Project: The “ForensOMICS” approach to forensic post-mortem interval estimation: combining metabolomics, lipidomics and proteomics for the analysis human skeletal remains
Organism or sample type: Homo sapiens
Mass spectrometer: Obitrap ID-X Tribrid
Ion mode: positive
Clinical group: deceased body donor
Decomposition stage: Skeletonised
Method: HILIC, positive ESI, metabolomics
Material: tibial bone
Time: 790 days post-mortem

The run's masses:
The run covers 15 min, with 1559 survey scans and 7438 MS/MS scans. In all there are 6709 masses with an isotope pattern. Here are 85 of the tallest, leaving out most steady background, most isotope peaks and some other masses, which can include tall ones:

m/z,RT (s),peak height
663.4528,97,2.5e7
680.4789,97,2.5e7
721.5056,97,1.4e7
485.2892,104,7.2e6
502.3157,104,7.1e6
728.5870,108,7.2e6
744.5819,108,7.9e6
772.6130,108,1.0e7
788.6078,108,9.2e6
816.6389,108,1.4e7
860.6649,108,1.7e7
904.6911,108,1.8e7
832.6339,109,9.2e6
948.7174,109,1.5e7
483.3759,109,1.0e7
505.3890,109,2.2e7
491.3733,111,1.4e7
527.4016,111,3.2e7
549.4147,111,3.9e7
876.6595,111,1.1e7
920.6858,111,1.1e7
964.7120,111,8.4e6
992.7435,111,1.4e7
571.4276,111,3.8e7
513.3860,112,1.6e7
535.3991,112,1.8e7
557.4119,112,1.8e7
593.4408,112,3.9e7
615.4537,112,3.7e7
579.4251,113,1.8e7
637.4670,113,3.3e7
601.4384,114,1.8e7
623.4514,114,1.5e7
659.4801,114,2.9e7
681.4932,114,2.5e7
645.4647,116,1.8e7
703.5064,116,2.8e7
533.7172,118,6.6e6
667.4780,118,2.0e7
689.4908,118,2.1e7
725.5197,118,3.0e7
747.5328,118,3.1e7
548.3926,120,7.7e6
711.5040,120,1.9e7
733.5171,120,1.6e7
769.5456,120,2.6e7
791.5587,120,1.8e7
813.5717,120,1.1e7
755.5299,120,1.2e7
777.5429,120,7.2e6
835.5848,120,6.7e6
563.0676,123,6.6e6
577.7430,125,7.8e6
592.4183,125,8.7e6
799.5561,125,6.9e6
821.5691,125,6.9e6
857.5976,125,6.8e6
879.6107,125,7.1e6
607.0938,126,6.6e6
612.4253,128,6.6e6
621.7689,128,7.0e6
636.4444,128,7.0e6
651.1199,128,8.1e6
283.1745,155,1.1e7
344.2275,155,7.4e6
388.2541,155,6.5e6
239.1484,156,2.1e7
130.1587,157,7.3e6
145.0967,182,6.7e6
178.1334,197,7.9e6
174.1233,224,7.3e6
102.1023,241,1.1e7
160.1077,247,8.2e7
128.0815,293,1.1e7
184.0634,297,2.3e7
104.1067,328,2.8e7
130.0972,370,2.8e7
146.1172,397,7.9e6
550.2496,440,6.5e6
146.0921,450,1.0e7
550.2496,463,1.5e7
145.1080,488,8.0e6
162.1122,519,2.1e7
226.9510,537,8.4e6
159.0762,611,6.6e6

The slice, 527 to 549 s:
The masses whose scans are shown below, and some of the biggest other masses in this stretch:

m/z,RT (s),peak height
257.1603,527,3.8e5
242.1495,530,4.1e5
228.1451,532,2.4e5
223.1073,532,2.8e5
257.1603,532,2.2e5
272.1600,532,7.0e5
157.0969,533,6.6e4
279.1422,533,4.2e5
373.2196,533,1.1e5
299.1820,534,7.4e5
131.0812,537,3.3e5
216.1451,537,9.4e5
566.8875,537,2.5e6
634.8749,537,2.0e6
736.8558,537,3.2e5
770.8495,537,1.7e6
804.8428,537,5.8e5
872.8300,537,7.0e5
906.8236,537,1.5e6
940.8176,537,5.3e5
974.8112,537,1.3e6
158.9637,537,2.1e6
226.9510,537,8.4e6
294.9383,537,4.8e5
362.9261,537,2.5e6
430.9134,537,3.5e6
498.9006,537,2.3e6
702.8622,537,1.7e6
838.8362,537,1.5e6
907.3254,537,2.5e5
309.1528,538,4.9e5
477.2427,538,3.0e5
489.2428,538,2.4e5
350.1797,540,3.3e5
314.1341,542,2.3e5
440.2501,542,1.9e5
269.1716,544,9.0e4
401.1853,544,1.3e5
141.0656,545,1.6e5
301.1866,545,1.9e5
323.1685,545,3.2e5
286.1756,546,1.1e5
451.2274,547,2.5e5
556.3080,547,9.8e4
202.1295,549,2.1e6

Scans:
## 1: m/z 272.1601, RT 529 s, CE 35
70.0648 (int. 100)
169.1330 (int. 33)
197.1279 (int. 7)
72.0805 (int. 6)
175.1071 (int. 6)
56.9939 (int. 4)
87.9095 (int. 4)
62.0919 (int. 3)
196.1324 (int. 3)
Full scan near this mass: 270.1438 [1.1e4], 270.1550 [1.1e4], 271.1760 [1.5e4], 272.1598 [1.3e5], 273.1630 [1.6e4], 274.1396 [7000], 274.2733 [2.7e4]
[M+H]+ of C12H21N3O4; probably Pro-Val-Gly, CC(C)C(NC(=O)C1CCCN1)C(=O)NCC(=O)O or a near isomer. Likely class: Carboxylic acids and derivatives.
Fragment ions: 197.1279 = C10H17N2O2+ (C2H5NO2 lost) | 175.1071 = C7H15N2O3+ (C5H7NO lost) | 169.1330 = C9H17N2O+ (C3H5NO3 lost) | 72.0805 = C4H10N+ | 70.0648 = C4H8N+

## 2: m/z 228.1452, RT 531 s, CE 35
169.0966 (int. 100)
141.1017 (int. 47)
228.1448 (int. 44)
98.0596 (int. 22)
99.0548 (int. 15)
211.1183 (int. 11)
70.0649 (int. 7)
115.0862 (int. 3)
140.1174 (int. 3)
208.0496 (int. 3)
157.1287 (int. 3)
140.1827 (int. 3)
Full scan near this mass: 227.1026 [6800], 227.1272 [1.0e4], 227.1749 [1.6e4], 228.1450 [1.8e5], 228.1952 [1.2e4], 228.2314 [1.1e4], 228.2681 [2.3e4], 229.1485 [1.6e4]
Ion C9H18N5O2+, likely [M+H]+ of C9H17N5O2; structure open. Likely class: Carboxylic acids and derivatives.
Fragment ions: 228.1448 = C9H18N5O2+ precursor | 211.1183 = C9H15N4O2+ (NH3 lost) | 169.0966 = C8H13N2O2+ (CH5N3 lost) | 141.1017 = C7H13N2O+ (C2H5N3O lost) | 99.0548 = C4H7N2O+ (C5H11N3O lost) | 98.0596 = C5H8NO+ (C4H10N4O lost) | 70.0649 = C4H8N+ (C5H10N4O2 lost)
Possible structures for C9H17N5O2 [M+H]+ (probability): 15% CC1NC(=O)C(CCCNC(=N)N)NC1=O (in silico) | 85% not listed

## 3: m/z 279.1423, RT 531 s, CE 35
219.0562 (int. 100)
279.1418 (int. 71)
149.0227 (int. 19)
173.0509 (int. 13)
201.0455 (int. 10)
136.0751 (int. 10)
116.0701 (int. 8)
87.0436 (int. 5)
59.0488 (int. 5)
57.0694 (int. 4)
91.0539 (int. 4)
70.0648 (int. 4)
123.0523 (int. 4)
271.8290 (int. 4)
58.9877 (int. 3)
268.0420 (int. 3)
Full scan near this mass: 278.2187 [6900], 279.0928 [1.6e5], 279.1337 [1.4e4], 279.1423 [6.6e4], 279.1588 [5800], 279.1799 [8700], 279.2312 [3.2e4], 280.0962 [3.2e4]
Ion formula C11H20N4NaO3+; adduct and structure open. This ion alone may not settle the call. The spectrum may be mixed.

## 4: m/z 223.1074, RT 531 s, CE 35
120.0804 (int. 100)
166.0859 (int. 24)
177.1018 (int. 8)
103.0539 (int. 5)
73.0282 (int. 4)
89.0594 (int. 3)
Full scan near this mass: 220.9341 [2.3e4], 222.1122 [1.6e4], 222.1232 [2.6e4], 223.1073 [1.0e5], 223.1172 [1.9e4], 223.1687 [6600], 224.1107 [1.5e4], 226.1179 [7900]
[M+H]+ of C11H14N2O3: Glycyl-phenylalanine, NCC(=O)NC(Cc1ccccc1)C(=O)O, or an isomer much like it. Likely class: Carboxylic acids and derivatives.
Fragment ions: 177.1018 = C10H13N2O+ (CH2O2 lost) | 166.0859 = C9H12NO2+ (C2H3NO lost) | 120.0804 = C8H10N+ (C3H5NO3 lost) | 103.0539 = C8H7+ (C3H8N2O3 lost)

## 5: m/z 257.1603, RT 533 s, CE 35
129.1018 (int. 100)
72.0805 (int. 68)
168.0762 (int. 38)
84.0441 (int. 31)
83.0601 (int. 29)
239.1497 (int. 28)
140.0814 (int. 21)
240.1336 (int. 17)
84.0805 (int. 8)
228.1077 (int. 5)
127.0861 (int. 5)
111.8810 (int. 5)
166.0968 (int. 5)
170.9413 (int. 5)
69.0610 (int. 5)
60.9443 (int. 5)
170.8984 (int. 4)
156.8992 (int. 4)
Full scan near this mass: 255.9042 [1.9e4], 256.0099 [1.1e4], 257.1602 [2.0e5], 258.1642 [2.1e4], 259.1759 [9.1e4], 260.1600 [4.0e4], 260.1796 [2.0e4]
Ion formula C11H21N4O3+; adduct and structure open. Likely class: Carboxylic acids and derivatives.
Fragment ions: 240.1336 = C11H18N3O3+ (NH3 lost) | 239.1497 = C11H19N4O2+ (H2O lost) | 168.0762 = C7H10N3O2+ (C4H11NO lost) | 166.0968 = C8H12N3O+ (C3H9NO2 lost) | 140.0814 = C6H10N3O+ (C5H11NO2 lost) | 129.1018 = C6H13N2O+ (C5H8N2O2 lost) | 127.0861 = C6H11N2O+ (C5H10N2O2 lost) | 84.0805 = C5H10N+ (C6H11N3O3 lost) | 84.0441 = C4H6NO+ (C7H15N3O2 lost) | 83.0601 = C4H7N2+ (C7H14N2O3 lost) | 72.0805 = C4H10N+ (C7H11N3O3 lost)

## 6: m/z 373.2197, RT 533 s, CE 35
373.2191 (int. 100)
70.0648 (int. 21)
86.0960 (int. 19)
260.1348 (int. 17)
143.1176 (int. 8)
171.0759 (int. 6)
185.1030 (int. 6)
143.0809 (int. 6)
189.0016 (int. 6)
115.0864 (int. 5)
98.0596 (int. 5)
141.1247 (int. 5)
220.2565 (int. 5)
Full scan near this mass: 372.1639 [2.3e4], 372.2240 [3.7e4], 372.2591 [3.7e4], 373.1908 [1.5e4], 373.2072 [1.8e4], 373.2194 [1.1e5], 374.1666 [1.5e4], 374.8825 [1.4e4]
No formula scored well. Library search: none.

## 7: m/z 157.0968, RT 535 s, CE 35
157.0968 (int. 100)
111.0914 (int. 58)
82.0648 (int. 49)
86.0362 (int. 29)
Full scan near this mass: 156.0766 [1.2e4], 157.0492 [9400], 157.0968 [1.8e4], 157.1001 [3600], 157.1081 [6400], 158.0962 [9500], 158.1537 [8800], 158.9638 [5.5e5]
Ion formula C7H13N2O2+; adduct and structure open. Likely class: Carboxylic acids and derivatives. May be an in-source fragment.
Fragment ions: 157.0968 = C7H13N2O2+ precursor | 111.0914 = C6H11N2+ (CH2O2 lost) | 82.0648 = C5H8N+ (C2H5NO2 lost)

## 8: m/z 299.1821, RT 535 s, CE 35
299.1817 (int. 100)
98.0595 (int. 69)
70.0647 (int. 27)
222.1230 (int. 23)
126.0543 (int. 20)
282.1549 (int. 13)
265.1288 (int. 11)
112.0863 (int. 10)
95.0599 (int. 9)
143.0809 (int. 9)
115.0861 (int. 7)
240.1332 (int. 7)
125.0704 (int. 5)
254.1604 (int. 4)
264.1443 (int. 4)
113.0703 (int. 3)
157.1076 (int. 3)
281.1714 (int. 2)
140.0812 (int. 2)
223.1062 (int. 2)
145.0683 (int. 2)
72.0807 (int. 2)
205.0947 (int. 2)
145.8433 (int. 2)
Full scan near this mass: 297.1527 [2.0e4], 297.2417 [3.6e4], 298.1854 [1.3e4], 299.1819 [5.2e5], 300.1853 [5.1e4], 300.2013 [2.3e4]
Ion C12H23N6O3+, likely [M+H]+ of C12H22N6O3; structure open. Likely class: Carboxylic acids and derivatives.
Fragment ions: 299.1817 = C12H23N6O3+ precursor | 282.1549 = C12H20N5O3+ (NH3 lost) | 264.1443 = C12H18N5O2+ (H2O + NH3 lost) | 254.1604 = C11H20N5O2+ (CH3NO lost) | 240.1332 = C11H18N3O3+ (CH5N3 lost) | 222.1230 = C11H16N3O2+ (CH7N3O lost) | 157.1076 = C6H13N4O+ (C6H10N2O2 lost) | 143.0809 = C6H11N2O2+ (C6H12N4O lost) | 126.0543 = C6H8NO2+ (C6H15N5O lost) | 125.0704 = C6H9N2O+ (C6H14N4O2 lost) | 115.0861 = C5H11N2O+ (C7H12N4O2 lost) | 113.0703 = C5H9N2O+ (C7H14N4O2 lost) | 112.0863 = C5H10N3+ (C7H13N3O3 lost) | 98.0595 = C5H8NO+ | 95.0599 = C5H7N2+ | 70.0647 = C4H8N+
Possible structures for C12H22N6O3 [M+H]+ (probability): 9% NC(=O)C(CCCN=C(N)N)NC(=O)CN1CCCC1=O (in silico) | 5% NC(=O)C(CCCN=C(N)N)NC(=O)C1CCCN1C=O (in silico) | 86% not listed

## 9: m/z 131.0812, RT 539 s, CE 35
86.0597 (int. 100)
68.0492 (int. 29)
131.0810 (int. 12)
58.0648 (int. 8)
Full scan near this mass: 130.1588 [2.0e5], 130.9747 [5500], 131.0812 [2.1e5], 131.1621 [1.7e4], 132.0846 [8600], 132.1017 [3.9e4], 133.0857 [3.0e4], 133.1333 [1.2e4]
Ion C5H11N2O2+, likely [M+H]+ of C5H10N2O2; structure open. Likely class: Carboxylic acids and derivatives.
Fragment ions: 131.0810 = C5H11N2O2+ precursor | 86.0597 = C4H8NO+ (CH3NO lost) | 68.0492 = C4H6N+ (CH5NO2 lost) | 58.0648 = C3H8N+ (C2H3NO2 lost)
Possible structures for C5H10N2O2 [M+H]+ (probability): 28% 4-hydroxypyrrolidine-2-carboxamide, NC(=O)C1CC(O)CN1 | 3% N-(3-hydroxypyrrolidin-2-yl)formamide, O=CNC1NCCC1O | 69% not listed

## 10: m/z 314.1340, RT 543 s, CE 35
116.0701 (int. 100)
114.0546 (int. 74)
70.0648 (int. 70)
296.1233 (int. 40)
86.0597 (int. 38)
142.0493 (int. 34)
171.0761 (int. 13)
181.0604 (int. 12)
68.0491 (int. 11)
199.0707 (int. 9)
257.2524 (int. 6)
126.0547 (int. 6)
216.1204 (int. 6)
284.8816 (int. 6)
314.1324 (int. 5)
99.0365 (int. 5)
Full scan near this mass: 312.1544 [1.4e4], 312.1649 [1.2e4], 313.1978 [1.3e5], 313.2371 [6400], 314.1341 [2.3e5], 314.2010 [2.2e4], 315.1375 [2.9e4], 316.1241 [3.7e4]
Ion C13H20N3O6+, likely [M+H]+ of C13H19N3O6; structure open. Likely class: Carboxylic acids and derivatives.
Fragment ions: 314.1324 = C13H20N3O6+ precursor | 296.1233 = C13H18N3O5+ (H2O lost) | 199.0707 = C8H11N2O4+ (C5H9NO2 lost) | 181.0604 = C8H9N2O3+ (C5H11NO3 lost) | 171.0761 = C7H11N2O3+ (C6H9NO3 lost) | 142.0493 = C6H8NO3+ (C7H12N2O3 lost) | 126.0547 = C6H8NO2+ (C7H12N2O4 lost) | 116.0701 = C5H10NO2+ (C8H10N2O4 lost) | 114.0546 = C5H8NO2+ | 86.0597 = C4H8NO+ | 70.0648 = C4H8N+ | 68.0491 = C4H6N+

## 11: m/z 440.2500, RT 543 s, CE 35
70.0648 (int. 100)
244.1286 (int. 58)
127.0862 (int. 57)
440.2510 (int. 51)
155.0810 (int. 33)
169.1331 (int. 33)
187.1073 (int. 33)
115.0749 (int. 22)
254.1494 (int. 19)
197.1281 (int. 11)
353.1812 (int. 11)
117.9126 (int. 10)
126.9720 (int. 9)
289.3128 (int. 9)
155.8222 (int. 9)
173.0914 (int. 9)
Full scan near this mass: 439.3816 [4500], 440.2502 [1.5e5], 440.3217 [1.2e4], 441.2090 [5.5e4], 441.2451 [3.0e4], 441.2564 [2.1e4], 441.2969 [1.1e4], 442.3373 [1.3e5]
Ion C20H34N5O6+, likely [M+H]+ of C20H33N5O6; structure open. Likely class: Polypeptides.
Fragment ions: 440.2510 = C20H34N5O6+ precursor | 353.1812 = C16H25N4O5+ (C4H9NO lost) | 254.1494 = C12H20N3O3+ (C8H14N2O3 lost) | 244.1286 = C10H18N3O4+ (C10H16N2O2 lost) | 197.1281 = C10H17N2O2+ | 187.1073 = C8H15N2O3+ | 173.0914 = C7H13N2O3+ | 169.1331 = C9H17N2O+ | 155.0810 = C7H11N2O2+ | 127.0862 = C6H11N2O+ | 115.0749 = C6H11O2+ | 70.0648 = C4H8N+
Possible structures for C20H33N5O6 [M+H]+ (probability): 14% CC(NC(=O)C1CCCN1C(=O)CNC(=O)C(NC(=O)C1CCCN1)C(C)C)C(=O)O (in silico) | 86% not listed

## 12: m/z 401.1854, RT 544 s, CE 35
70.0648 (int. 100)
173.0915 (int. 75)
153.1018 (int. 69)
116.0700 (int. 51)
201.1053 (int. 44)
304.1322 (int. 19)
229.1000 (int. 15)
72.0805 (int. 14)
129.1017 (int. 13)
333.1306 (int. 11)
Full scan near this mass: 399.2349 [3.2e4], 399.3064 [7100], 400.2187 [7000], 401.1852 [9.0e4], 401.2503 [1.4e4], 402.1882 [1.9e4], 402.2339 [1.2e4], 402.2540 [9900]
Ion C17H29N4O5S+, likely [M+H]+ of C17H28N4O5S; structure open.
Fragment ions: 304.1322 = C12H22N3O4S+ (C5H7NO lost) | 229.1000 = C10H17N2O2S+ (C7H12N2O3 lost) | 201.1053 = C9H17N2OS+ | 173.0915 = C7H13N2O3+ | 153.1018 = C8H13N2O+ | 129.1017 = C6H13N2O+ | 116.0700 = C5H10NO2+ | 72.0805 = C4H10N+ | 70.0648 = C4H8N+
Possible structures for C17H28N4O5S [M+H]+ (probability): 16% CSCCC(NC(=O)C1CCCN1)C(=O)NCC(=O)N1CCCC1C(=O)O (in silico) | 84% not listed

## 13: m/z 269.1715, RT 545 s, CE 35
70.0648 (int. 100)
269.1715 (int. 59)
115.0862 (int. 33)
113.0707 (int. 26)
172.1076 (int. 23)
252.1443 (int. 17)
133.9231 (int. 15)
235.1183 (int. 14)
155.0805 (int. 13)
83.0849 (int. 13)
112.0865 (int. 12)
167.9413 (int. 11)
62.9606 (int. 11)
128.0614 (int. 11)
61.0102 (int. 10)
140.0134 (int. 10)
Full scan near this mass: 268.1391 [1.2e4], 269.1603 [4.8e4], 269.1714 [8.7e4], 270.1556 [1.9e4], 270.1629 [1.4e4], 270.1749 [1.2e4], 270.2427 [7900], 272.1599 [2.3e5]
Ion formula C11H21N6O2+; adduct and structure open. This ion alone may not settle the call.
Fragment ions: 269.1715 = C11H21N6O2+ precursor | 252.1443 = C11H18N5O2+ (NH3 lost) | 172.1076 = C7H14N3O2+ (C4H7N3 lost) | 155.0805 = C7H11N2O2+ (C4H10N4 lost) | 115.0862 = C5H11N2O+ (C6H10N4O lost) | 113.0707 = C5H9N2O+ (C6H12N4O lost) | 112.0865 = C5H10N3+ (C6H11N3O2 lost) | 83.0849 = C6H11+ (C5H10N6O2 lost) | 70.0648 = C4H8N+ (C7H13N5O2 lost)

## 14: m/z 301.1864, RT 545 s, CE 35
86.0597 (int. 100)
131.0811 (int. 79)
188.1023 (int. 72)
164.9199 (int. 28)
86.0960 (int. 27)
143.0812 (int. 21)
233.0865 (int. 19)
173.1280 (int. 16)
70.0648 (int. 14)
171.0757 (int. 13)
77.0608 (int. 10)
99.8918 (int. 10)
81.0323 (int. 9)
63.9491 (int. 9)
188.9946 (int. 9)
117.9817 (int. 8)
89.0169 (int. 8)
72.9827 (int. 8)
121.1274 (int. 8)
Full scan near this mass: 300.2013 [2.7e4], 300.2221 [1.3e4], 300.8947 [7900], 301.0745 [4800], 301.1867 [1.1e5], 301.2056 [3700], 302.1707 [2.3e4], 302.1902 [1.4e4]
Ion C13H25N4O4+, likely [M+H]+ of C13H24N4O4; structure open. Likely class: Carboxylic acids and derivatives.
Fragment ions: 188.1023 = C7H14N3O3+ (C6H11NO lost) | 173.1280 = C8H17N2O2+ (C5H8N2O2 lost) | 171.0757 = C7H11N2O3+ (C6H14N2O lost) | 143.0812 = C6H11N2O2+ (C7H14N2O2 lost) | 131.0811 = C5H11N2O2+ (C8H14N2O2 lost) | 86.0960 = C5H12N+ | 86.0597 = C4H8NO+ | 81.0323 = C5H5O+ | 70.0648 = C4H8N+
Possible structures for C13H24N4O4 [M+H]+ (probability): 14% CC(C)CC(N)C(=O)NCC(=O)N1CC(O)CC1C(N)=O (in silico) | 8% CCC(C)C(N)C(=O)NCC(=O)N1CC(O)CC1C(N)=O (in silico) | 78% not listed

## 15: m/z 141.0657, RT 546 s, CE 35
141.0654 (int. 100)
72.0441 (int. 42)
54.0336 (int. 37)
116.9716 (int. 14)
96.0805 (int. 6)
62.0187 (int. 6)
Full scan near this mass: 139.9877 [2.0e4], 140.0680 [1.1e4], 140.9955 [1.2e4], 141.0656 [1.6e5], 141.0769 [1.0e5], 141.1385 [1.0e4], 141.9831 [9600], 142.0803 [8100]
Ion C6H9N2O2+, likely [M+H]+ of C6H8N2O2; structure open.
Fragment ions: 141.0654 = C6H9N2O2+ precursor | 72.0441 = C3H6NO+ (C3H3NO lost) | 54.0336 = C3H4N+ (C3H5NO2 lost)

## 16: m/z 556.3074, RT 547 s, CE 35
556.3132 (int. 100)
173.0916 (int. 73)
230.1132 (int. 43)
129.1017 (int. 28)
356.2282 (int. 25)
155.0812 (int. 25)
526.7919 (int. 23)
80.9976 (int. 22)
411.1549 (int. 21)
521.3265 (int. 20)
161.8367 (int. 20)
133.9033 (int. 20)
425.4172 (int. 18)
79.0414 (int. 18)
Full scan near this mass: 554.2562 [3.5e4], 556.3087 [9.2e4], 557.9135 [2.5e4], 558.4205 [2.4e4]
No formula scored well. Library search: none.

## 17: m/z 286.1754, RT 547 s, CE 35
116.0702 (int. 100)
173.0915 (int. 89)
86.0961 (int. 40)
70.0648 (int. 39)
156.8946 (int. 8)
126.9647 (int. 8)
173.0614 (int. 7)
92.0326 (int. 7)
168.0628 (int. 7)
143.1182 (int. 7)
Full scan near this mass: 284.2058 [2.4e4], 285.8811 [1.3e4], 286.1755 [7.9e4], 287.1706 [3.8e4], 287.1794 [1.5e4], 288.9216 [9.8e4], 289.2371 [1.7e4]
Ion C13H24N3O4+, likely [M+H]+ of C13H23N3O4; structure open. Likely class: Carboxylic acids and derivatives.
Fragment ions: 173.0915 = C7H13N2O3+ (C6H11NO lost) | 143.1182 = C7H15N2O+ (C6H9NO3 lost) | 116.0702 = C5H10NO2+ (C8H14N2O2 lost) | 86.0961 = C5H12N+ | 70.0648 = C4H8N+

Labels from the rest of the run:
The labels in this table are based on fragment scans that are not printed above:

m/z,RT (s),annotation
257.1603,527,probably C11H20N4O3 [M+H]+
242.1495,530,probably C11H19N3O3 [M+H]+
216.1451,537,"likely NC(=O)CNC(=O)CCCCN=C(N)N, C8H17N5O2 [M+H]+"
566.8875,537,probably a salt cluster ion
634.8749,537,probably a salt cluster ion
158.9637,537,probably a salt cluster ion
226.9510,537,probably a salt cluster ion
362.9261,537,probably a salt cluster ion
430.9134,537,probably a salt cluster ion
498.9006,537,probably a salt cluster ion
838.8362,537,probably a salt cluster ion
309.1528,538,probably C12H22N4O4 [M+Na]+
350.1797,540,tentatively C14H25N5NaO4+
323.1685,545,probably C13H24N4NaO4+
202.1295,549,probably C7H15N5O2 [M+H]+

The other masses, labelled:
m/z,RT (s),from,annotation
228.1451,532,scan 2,probably C9H17N5O2 [M+H]+
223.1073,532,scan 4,"Glycyl-phenylalanine or an isomer, C11H14N2O3 [M+H]+"
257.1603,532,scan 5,C11H21N4O3+
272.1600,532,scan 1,"likely Pro-Val-Gly or an isomer, C12H21N3O4 [M+H]+"
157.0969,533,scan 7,C7H13N2O2+
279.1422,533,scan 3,probably C11H20N4NaO3+ (the spectrum may be mixed)
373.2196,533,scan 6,unknown
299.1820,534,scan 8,probably C12H22N6O3 [M+H]+
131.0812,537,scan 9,probably C5H10N2O2 [M+H]+
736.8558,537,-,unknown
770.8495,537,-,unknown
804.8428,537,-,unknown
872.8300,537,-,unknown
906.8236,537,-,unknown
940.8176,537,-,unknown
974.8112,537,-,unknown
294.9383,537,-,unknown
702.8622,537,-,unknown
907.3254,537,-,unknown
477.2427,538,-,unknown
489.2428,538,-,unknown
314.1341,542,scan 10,probably C13H19N3O6 [M+H]+
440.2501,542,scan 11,probably C20H33N5O6 [M+H]+
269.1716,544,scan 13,probably C11H21N6O2+
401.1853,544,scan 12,probably C17H28N4O5S [M+H]+
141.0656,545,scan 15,probably C6H8N2O2 [M+H]+
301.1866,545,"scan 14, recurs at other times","probably C13H24N4O4 [M+H]+ (perhaps background, or a peak's tail)"
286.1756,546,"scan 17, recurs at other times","probably C13H23N3O4 [M+H]+ (perhaps background, or a peak's tail)"
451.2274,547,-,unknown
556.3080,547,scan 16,unknown